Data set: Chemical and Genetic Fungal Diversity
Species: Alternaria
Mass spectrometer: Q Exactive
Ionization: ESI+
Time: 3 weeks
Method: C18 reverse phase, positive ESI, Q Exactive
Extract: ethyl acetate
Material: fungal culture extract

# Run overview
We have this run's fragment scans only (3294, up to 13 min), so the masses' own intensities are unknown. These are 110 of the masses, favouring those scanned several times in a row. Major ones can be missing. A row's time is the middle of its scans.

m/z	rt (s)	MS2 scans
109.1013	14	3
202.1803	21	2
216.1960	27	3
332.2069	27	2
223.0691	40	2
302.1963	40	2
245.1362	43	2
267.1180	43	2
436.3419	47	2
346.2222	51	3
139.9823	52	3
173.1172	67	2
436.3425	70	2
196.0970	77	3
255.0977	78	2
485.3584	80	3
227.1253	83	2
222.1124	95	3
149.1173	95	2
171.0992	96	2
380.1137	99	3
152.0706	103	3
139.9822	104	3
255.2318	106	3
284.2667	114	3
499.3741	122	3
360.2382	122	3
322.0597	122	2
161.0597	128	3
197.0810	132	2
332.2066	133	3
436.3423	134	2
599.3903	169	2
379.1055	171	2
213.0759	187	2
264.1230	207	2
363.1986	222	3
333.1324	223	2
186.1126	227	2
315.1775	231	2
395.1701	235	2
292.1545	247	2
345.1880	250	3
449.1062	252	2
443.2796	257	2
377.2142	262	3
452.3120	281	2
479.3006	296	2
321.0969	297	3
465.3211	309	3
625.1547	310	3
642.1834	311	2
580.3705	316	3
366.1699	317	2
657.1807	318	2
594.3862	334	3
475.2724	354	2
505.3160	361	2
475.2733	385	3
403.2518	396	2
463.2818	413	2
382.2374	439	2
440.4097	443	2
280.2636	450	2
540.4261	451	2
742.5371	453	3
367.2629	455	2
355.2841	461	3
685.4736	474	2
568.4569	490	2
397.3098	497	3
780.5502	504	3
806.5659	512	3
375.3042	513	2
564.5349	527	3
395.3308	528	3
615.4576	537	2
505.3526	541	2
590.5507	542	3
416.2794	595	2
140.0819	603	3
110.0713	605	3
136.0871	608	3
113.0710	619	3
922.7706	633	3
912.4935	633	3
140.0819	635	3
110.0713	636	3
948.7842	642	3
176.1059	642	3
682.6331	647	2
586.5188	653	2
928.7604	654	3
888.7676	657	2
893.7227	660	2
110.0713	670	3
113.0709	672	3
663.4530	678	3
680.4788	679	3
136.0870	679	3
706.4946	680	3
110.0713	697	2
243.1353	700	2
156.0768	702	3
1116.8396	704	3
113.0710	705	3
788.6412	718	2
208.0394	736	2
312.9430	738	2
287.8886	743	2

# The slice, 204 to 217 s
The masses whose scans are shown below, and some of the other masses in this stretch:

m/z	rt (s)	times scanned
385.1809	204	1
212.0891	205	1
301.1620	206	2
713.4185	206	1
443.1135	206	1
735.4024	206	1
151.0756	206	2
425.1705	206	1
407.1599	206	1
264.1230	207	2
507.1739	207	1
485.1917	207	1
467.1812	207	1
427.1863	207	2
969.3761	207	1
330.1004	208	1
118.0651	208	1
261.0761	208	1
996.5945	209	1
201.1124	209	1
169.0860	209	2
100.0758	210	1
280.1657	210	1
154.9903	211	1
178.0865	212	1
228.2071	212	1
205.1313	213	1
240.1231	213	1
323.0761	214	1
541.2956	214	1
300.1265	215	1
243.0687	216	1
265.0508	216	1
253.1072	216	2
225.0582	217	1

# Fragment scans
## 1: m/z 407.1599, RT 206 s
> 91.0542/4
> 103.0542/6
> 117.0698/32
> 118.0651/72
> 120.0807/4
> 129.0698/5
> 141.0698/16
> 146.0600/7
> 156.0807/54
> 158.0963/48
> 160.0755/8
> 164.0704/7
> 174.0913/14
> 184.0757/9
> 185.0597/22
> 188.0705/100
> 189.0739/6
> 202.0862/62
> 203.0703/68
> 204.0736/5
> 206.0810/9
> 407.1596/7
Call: The ion is C23H23N2O5+. This ion alone may not settle the call. Confidence 0.94.
Peaks:
  91.0542: C7H7+
  103.0542: C8H7+
  117.0698: C9H9+
  118.0651: C8H8N+
  120.0807: C8H10N+
  129.0698: C10H9+
  141.0698: C11H9+
  146.0600: C9H8NO+
  156.0807: C11H10N+
  158.0963: C11H12N+
  160.0755: C10H10NO+
  164.0704: C9H10NO2+
  174.0913: C11H12NO+
  184.0757: C12H10NO+
  185.0597: C12H9O2+
  188.0705: C11H10NO2+
  202.0862: C12H12NO2+
  203.0703: C12H11O3+
  206.0810: C11H12NO3+
  407.1596: C23H23N2O5+ precursor

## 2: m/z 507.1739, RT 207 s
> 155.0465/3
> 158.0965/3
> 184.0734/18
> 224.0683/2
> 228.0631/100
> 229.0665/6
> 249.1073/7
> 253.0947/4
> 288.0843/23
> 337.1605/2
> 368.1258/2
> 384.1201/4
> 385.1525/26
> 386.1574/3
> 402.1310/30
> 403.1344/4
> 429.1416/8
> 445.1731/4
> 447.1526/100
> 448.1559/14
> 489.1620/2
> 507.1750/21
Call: Ion C25H28N2NaO8+, likely [M+Na]+ of C25H28N2O8; structure open. Confidence 0.82.
Peaks:
  228.0631: C11H11NNaO3+
  249.1073: C9H17N2O6+
  253.0947: C13H14N2NaO2+
  288.0843: C13H15NNaO5+
  385.1525: C22H22N2NaO3+
  402.1310: C22H21NNaO5+
  429.1416: C23H22N2NaO5+
  447.1526: C23H24N2NaO6+
  507.1750: C25H28N2NaO8+ precursor

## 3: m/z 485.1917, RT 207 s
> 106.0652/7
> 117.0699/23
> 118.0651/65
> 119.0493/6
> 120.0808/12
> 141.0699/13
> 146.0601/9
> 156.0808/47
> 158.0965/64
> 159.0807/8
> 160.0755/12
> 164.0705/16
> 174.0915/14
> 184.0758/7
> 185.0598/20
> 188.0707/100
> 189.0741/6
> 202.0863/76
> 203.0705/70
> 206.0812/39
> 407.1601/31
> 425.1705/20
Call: Appears at about the same time as scan 2, and the two masses fit one molecule, C25H28N2O8, as [M+Na]+ there and [M+H]+ here. Tentatively CC(=O)OC(c1ccccc1)C(NC(=O)C1(N)CCC(O)(c2ccccc2)C1OC(C)=O)C(=O)O or a related isomer (C25H28N2O8, [M+H]+). Confidence 0.52.
Structure candidates for C25H28N2O8 [M+H]+, most likely first:
  CC(=O)OC(c1ccccc1)C(NC(=O)C1(N)CCC(O)(c2ccccc2)C1OC(C)=O)C(=O)O: 0.38
  none of these: 0.62
Peaks:
  106.0652: C7H8N+
  117.0699: C9H9+
  118.0651: C8H8N+
  119.0493: C8H7O+
  120.0808: C8H10N+
  141.0699: C11H9+
  146.0601: C9H8NO+
  156.0808: C11H10N+
  158.0965: C11H12N+
  159.0807: C11H11O+
  160.0755: C10H10NO+
  164.0705: C9H10NO2+
  174.0915: C11H12NO+
  184.0758: C12H10NO+
  185.0598: C12H9O2+
  188.0707: C11H10NO2+
  202.0863: C12H12NO2+
  203.0705: C12H11O3+
  206.0812: C11H12NO3+
  407.1601: C23H23N2O5+
  425.1705: C23H25N2O6+

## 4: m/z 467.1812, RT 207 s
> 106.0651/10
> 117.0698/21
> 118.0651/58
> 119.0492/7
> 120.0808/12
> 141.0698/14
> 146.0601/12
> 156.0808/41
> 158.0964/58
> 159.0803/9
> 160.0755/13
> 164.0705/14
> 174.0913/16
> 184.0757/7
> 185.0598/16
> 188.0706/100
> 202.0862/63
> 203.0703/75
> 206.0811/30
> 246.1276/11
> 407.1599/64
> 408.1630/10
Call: Appears at about the same time as scan 3, and the two masses fit one molecule, C25H28N2O8, as [M+H]+ there and [M+H-H2O]+ here. That would make the ion C25H27N2O7+.
Peaks:
  106.0651: C7H8N+
  117.0698: C9H9+
  118.0651: C8H8N+
  119.0492: C8H7O+
  120.0808: C8H10N+
  141.0698: C11H9+
  146.0601: C9H8NO+
  156.0808: C11H10N+
  158.0964: C11H12N+
  159.0803: C11H11O+
  160.0755: C10H10NO+
  164.0705: C9H10NO2+
  174.0913: C11H12NO+
  184.0757: C12H10NO+
  185.0598: C12H9O2+
  188.0706: C11H10NO2+
  202.0862: C12H12NO2+
  203.0703: C12H11O3+
  206.0811: C11H12NO3+
  246.1276: C18H16N+
  407.1599: C23H23N2O5+

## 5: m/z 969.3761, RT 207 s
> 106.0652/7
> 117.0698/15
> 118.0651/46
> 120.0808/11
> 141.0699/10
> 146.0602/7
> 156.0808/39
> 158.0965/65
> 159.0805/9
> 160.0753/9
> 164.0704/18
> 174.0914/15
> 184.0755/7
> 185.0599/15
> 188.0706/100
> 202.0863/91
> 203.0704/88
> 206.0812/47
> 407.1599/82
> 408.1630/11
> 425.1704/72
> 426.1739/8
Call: Elutes with scan 3, and together they fit one molecule, C25H28N2O8, as [M+H]+ there and [2M+H]+ here. That would make the ion C50H57N4O16+.
Peaks:
  106.0652: C7H8N+
  117.0698: C9H9+
  118.0651: C8H8N+
  120.0808: C8H10N+
  141.0699: C11H9+
  146.0602: C9H8NO+
  156.0808: C11H10N+
  158.0965: C11H12N+
  159.0805: C11H11O+
  160.0753: C10H10NO+
  164.0704: C9H10NO2+
  174.0914: C11H12NO+
  184.0755: C12H10NO+
  185.0599: C12H9O2+
  188.0706: C11H10NO2+
  202.0863: C12H12NO2+
  203.0704: C12H11O3+
  206.0812: C11H12NO3+
  407.1599: C23H23N2O5+
  425.1704: C23H25N2O6+

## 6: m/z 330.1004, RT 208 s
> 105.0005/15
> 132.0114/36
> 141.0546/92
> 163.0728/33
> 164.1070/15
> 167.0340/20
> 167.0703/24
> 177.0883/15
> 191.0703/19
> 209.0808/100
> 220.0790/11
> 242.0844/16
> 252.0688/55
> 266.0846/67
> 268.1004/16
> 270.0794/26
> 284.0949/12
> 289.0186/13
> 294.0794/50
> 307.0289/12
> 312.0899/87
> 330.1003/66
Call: Ion C14H20NO6S+, likely [M+H]+ of C14H19NO6S; structure open. Confidence 0.93.
Peaks:
  105.0005: C3H5O2S+
  132.0114: C4H6NO2S+
  141.0546: C7H9O3+
  164.1070: C10H14NO+
  167.0340: C8H7O4+
  167.0703: C9H11O3+
  191.0703: C11H11O3+
  209.0808: C11H13O4+
  220.0790: C12H14NOS+
  242.0844: C11H16NO3S+
  252.0688: C12H14NO3S+
  266.0846: C13H16NO3S+
  268.1004: C13H18NO3S+
  270.0794: C12H16NO4S+
  284.0949: C13H18NO4S+
  294.0794: C14H16NO4S+
  312.0899: C14H18NO5S+
  330.1003: C14H20NO6S+ precursor

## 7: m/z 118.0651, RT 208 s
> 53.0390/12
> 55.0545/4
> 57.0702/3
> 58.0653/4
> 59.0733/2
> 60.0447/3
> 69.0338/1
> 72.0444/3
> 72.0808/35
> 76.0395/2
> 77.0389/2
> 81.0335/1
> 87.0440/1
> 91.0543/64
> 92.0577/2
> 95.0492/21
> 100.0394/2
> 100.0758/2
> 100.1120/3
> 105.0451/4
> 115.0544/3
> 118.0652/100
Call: Tentative composition C8H8N+. Confidence 0.75.
Peaks:
  53.0390: C4H5+
  91.0543: C7H7+
  118.0652: C8H8N+ precursor

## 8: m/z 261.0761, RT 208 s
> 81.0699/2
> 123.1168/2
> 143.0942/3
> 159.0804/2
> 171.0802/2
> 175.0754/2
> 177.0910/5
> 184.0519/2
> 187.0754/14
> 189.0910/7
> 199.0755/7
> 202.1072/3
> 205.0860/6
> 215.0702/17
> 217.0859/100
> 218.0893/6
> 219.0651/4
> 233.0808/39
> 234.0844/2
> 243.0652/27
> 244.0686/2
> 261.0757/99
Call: Ion C14H13O5+, likely [M+H]+ of C14H12O5; structure open. Confidence 0.90.
Structure candidates, most likely first:
  1-deoxyrubralactone, COc1cc(O)c2c(=O)oc3c(c2c1)C(C)CC3=O as [M+H]+: 0.19
  Alternarienonic acid, COc1cc(O)c(C(=O)O)c(C2=C(C)CC(O)C2=O)c1 as [M+H-H2O]+: 0.07
  none of these: 0.74
Peaks:
  177.0910: C11H13O2+
  187.0754: C12H11O2+
  189.0910: C12H13O2+
  199.0755: C13H11O2+
  205.0860: C12H13O3+
  215.0702: C13H11O3+
  217.0859: C13H13O3+
  233.0808: C13H13O4+
  243.0652: C14H11O4+
  261.0757: C14H13O5+ precursor

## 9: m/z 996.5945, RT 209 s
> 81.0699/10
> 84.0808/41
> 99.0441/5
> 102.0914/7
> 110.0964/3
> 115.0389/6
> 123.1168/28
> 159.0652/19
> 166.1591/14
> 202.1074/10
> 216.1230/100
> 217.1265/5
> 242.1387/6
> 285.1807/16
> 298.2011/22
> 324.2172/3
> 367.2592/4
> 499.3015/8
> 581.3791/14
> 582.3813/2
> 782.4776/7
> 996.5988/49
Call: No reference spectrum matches. No formula scored well. Low-mass fragments fit 166.1591 C11H20N+, 159.0652 C7H11O4+, 123.1168 C9H15+, 115.0389 C5H7O3+, 102.0914 C5H12NO+, 84.0808 C5H10N+, 81.0699 C6H9+. Commonly read as 84.0808 (lysine or pipecolate immonium), though other structures fit.

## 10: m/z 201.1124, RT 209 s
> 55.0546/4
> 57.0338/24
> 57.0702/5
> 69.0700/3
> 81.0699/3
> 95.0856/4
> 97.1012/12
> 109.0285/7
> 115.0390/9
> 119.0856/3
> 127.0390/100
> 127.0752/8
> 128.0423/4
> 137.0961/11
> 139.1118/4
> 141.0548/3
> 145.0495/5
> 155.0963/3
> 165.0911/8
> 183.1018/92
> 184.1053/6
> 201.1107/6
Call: Ion C10H17O4+, likely [M+H]+ of C10H16O4; structure open. Confidence 0.95.
Peaks:
  55.0546: C4H7+
  57.0338: C3H5O+
  57.0702: C4H9+
  97.1012: C7H13+
  109.0285: C6H5O2+
  115.0390: C5H7O3+
  127.0390: C6H7O3+
  127.0752: C7H11O2+
  137.0961: C9H13O+
  145.0495: C6H9O4+
  165.0911: C10H13O2+
  183.1018: C10H15O3+
  201.1107: C10H17O4+ precursor

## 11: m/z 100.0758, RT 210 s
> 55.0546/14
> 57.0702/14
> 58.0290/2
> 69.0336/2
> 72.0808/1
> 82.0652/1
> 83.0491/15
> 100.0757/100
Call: The ion is C5H10NO+. Confidence 1.00.
Peaks:
  55.0546: C4H7+
  57.0702: C4H9+
  58.0290: C2H4NO+
  69.0336: C4H5O+
  72.0808: C4H10N+
  82.0652: C5H8N+
  83.0491: C5H7O+
  100.0757: C5H10NO+ precursor

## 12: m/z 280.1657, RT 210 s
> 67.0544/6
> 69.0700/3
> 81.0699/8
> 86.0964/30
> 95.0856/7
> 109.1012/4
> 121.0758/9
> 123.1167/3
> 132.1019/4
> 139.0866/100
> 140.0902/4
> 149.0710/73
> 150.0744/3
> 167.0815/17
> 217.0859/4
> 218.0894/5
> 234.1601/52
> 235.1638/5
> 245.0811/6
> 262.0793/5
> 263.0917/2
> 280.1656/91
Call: Ion C14H22N3O3+, likely [M+H]+ of C14H21N3O3; structure open. Confidence 0.86.
Peaks:
  67.0544: C5H7+
  81.0699: C6H9+
  86.0964: C5H12N+
  95.0856: C7H11+
  109.1012: C8H13+
  121.0758: C7H9N2+
  132.1019: C6H14NO2+
  139.0866: C7H11N2O+
  149.0710: C8H9N2O+
  167.0815: C8H11N2O2+
  234.1601: C13H20N3O+
  280.1656: C14H22N3O3+ precursor

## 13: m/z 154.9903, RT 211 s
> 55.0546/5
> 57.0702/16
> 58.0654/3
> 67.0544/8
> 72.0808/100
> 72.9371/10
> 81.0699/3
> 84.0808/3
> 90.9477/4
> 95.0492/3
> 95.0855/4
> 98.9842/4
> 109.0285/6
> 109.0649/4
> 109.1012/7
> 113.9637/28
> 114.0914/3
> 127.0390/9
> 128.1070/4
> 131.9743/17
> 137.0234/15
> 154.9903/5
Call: Likely iron adduct ion: FeC4H7N2O+. Confidence 0.94.

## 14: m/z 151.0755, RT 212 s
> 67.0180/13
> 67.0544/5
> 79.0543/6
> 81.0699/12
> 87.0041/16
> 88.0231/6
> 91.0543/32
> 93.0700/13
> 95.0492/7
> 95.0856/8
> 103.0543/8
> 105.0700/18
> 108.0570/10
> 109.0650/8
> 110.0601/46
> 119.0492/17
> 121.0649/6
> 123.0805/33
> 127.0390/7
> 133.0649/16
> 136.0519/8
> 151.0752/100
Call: The ion is C9H11O2+. Possibly formed in the source. Confidence 0.91.
Peaks:
  67.0180: C4H3O+
  67.0544: C5H7+
  79.0543: C6H7+
  81.0699: C6H9+
  91.0543: C7H7+
  93.0700: C7H9+
  95.0492: C6H7O+
  95.0856: C7H11+
  103.0543: C8H7+
  105.0700: C8H9+
  108.0570: C7H8O+•
  109.0650: C7H9O+
  119.0492: C8H7O+
  121.0649: C8H9O+
  123.0805: C8H11O+
  133.0649: C9H9O+
  136.0519: C8H8O2+•
  151.0752: C9H11O2+ precursor

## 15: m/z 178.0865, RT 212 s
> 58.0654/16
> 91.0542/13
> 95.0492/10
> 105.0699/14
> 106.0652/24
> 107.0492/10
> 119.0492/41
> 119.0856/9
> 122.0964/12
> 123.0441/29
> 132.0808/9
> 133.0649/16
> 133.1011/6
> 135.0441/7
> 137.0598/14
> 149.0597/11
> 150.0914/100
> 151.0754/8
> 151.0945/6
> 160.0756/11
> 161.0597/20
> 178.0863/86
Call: The ion is C10H12NO2+. Confidence 1.00.
Peaks:
  58.0654: C3H8N+
  91.0542: C7H7+
  95.0492: C6H7O+
  105.0699: C8H9+
  106.0652: C7H8N+
  107.0492: C7H7O+
  119.0492: C8H7O+
  119.0856: C9H11+
  122.0964: C8H12N+
  123.0441: C7H7O2+
  132.0808: C9H10N+
  133.0649: C9H9O+
  135.0441: C8H7O2+
  137.0598: C8H9O2+
  149.0597: C9H9O2+
  150.0914: C9H12NO+
  151.0754: C9H11O2+
  160.0756: C10H10NO+
  161.0597: C10H9O2+
  178.0863: C10H12NO2+ precursor

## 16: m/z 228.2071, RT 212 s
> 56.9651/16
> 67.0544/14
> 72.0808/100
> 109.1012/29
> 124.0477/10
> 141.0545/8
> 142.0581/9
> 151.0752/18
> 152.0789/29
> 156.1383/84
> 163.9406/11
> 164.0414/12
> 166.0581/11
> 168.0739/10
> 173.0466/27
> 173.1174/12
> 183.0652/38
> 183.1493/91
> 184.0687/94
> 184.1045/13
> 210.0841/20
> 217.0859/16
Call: The ion is C12H26N3O+. A better scan would help confirm this.

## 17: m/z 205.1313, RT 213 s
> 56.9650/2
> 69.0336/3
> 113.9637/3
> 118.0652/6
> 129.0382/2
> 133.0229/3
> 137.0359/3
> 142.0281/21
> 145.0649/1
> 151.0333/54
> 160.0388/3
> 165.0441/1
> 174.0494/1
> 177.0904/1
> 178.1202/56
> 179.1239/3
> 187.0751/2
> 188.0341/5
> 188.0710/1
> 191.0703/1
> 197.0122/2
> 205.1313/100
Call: The ion is C10H18N2NaO+. A better scan would help confirm this.

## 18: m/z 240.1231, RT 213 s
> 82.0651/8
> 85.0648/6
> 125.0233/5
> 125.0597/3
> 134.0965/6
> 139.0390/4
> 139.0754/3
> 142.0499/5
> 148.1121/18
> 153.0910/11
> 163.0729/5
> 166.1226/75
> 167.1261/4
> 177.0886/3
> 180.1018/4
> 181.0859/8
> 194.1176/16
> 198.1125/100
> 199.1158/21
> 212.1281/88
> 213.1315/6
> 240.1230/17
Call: The ion is C12H18NO4+. Confidence 0.99.
Peaks:
  82.0651: C5H8N+
  85.0648: C5H9O+
  125.0233: C6H5O3+
  134.0965: C9H12N+
  142.0499: C6H8NO3+
  148.1121: C10H14N+
  153.0910: C9H13O2+
  166.1226: C10H16NO+
  181.0859: C10H13O3+
  194.1176: C11H16NO2+
  198.1125: C10H16NO3+
  212.1281: C11H18NO3+
  240.1230: C12H18NO4+ precursor

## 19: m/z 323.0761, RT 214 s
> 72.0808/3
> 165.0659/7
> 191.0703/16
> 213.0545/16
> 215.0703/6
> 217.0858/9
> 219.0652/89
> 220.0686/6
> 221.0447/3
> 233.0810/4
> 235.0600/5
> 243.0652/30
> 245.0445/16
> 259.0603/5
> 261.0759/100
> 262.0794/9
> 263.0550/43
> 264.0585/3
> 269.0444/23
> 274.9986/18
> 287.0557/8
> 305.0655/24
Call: Ion C15H15O8+, likely [M+H]+ of C15H14O8; structure open. Confidence 0.99.
Structure candidates for C15H14O8 [M+H]+, most likely first:
  COc1cc(O)c(C(=O)O)c(C2=CC(=O)OC2(C)CC(=O)O)c1: 0.32
  COc1cc(O)c2c(c1)C1(CC(=O)O)OC(=O)CC1(C)OC2=O: 0.08
  COc1cc(O)c2c(c1)C(=CC(=O)O)C(C)(CC(=O)O)OC2=O: 0.06
  none of these: 0.54
Peaks:
  191.0703: C11H11O3+
  213.0545: C13H9O3+
  215.0703: C13H11O3+
  217.0858: C13H13O3+
  219.0652: C12H11O4+
  233.0810: C13H13O4+
  235.0600: C12H11O5+
  243.0652: C14H11O4+
  245.0445: C13H9O5+
  259.0603: C14H11O5+
  261.0759: C14H13O5+
  263.0550: C13H11O6+
  269.0444: C15H9O5+
  287.0557: C15H11O6+
  305.0655: C15H13O7+

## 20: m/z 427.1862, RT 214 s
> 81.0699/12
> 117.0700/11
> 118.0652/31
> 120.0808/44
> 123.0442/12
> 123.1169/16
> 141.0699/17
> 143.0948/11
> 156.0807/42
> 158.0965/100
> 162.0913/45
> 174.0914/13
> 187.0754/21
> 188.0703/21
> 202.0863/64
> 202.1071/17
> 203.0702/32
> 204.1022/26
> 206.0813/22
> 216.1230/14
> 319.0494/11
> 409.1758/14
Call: Ion C23H27N2O6+, likely [M+H]+ of C23H26N2O6; structure open. Confidence 0.93. Class: Carboxylic acids and derivatives.
Peaks:
  81.0699: C6H9+
  117.0700: C9H9+
  118.0652: C8H8N+
  120.0808: C8H10N+
  123.0442: C7H7O2+
  123.1169: C9H15+
  141.0699: C11H9+
  156.0807: C11H10N+
  158.0965: C11H12N+
  162.0913: C10H12NO+
  174.0914: C11H12NO+
  187.0754: C12H11O2+
  188.0703: C11H10NO2+
  202.0863: C12H12NO2+
  202.1071: C9H16NO4+
  203.0702: C12H11O3+
  204.1022: C12H14NO2+
  206.0813: C11H12NO3+
  216.1230: C10H18NO4+
  409.1758: C23H25N2O5+

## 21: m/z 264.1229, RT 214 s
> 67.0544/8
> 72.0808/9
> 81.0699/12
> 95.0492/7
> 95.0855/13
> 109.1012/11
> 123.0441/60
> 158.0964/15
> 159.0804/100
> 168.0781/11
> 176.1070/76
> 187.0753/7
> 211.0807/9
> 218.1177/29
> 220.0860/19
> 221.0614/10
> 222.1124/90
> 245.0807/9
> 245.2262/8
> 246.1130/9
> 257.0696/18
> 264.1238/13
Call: Ion C14H18NO4+, likely [M+H]+ of C14H17NO4; structure open. Confidence 0.93.
Peaks:
  67.0544: C5H7+
  72.0808: C4H10N+
  81.0699: C6H9+
  95.0492: C6H7O+
  95.0855: C7H11+
  109.1012: C8H13+
  123.0441: C7H7O2+
  158.0964: C11H12N+
  159.0804: C11H11O+
  168.0781: C9H12O3+•
  176.1070: C11H14NO+
  187.0753: C12H11O2+
  218.1177: C13H16NO2+
  222.1124: C12H16NO3+
  246.1130: C14H16NO3+
  264.1238: C14H18NO4+ precursor

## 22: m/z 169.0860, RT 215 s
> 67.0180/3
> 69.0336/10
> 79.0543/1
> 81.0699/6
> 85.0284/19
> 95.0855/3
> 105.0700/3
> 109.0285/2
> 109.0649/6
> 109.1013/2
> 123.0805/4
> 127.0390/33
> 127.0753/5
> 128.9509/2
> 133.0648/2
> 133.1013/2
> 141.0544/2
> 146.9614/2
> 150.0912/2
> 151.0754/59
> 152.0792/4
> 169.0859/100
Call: Ion C9H13O3+, likely [M+H]+ of C9H12O3; structure open. Confidence 0.97.
Structure candidates for C9H12O3 [M+H]+, most likely first:
  5-acetyl-2,6-dimethyl-2,3-dihydropyran-4-one, CC(=O)C1=C(C)OC(C)CC1=O: 0.21
  2-acetyl-3-hydroxy-5-methylcyclohex-2-en-1-one, CC(=O)C1=C(O)CC(C)CC1=O: 0.12
  none of these: 0.67
Peaks:
  67.0180: C4H3O+
  69.0336: C4H5O+
  81.0699: C6H9+
  85.0284: C4H5O2+
  95.0855: C7H11+
  105.0700: C8H9+
  109.0285: C6H5O2+
  109.0649: C7H9O+
  123.0805: C8H11O+
  127.0390: C6H7O3+
  127.0753: C7H11O2+
  151.0754: C9H11O2+
  169.0859: C9H13O3+ precursor

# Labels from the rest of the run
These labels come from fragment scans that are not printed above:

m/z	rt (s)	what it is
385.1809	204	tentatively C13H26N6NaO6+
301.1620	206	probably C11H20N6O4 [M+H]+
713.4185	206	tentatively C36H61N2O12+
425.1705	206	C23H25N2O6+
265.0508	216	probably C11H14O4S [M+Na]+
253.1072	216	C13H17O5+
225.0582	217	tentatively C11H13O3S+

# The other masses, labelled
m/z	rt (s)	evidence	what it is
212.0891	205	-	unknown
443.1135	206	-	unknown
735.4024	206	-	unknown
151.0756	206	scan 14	C9H11O2+
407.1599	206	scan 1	probably C23H23N2O5+
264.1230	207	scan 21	probably C14H17NO4 [M+H]+
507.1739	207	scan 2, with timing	probably [M+Na]+ of the molecule that gives 485.1917 (C25H28N2O8)
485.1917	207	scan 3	tentatively CC(=O)OC(c1ccccc1)C(NC(=O)C1(N)CCC(O)(c2ccccc2)C1OC(C)=O)C(=O)O or an isomer, C25H28N2O8 [M+H]+
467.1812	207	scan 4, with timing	probably [M+H-H2O]+ of the molecule that gives 485.1917 (C25H28N2O8)
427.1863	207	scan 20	probably C23H26N2O6 [M+H]+
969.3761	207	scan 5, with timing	probably [2M+H]+ of the molecule that gives 485.1917 (C25H28N2O8)
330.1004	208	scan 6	probably C14H19NO6S [M+H]+
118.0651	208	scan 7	tentatively C8H8N+
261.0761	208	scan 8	probably C14H12O5 [M+H]+
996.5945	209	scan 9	unknown
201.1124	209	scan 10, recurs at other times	probably C10H16O4 [M+H]+ (perhaps background, or a peak's tail)
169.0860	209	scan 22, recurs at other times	probably C9H12O3 [M+H]+ (perhaps background, or a peak's tail)
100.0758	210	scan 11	C5H10NO+
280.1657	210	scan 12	probably C14H21N3O3 [M+H]+
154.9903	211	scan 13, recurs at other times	probably an iron adduct ion (perhaps background, or a peak's tail)
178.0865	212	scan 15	C10H12NO2+
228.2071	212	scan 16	probably C12H26N3O+
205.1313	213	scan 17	probably C10H18N2NaO+
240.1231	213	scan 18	C12H18NO4+
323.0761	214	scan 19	probably C15H14O8 [M+H]+
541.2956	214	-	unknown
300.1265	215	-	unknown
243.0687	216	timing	probably [M+H]+ of the molecule that gives 265.0508 (C11H14O4S)

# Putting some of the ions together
- At 207 s, 4 masses probably come from one molecule, tentatively CC(=O)OC(c1ccccc1)C(NC(=O)C1(N)CCC(O)(c2ccccc2)C1OC(C)=O)C(=O)O or an isomer (C25H28N2O8): 485.1917 [M+H]+, 507.1739 [M+Na]+, 467.1812 [M+H-H2O]+ and 969.3761 [2M+H]+.
- At 216 s, 2 masses probably come from one molecule, C11H14O4S: 265.0508 [M+Na]+ and 243.0687 [M+H]+.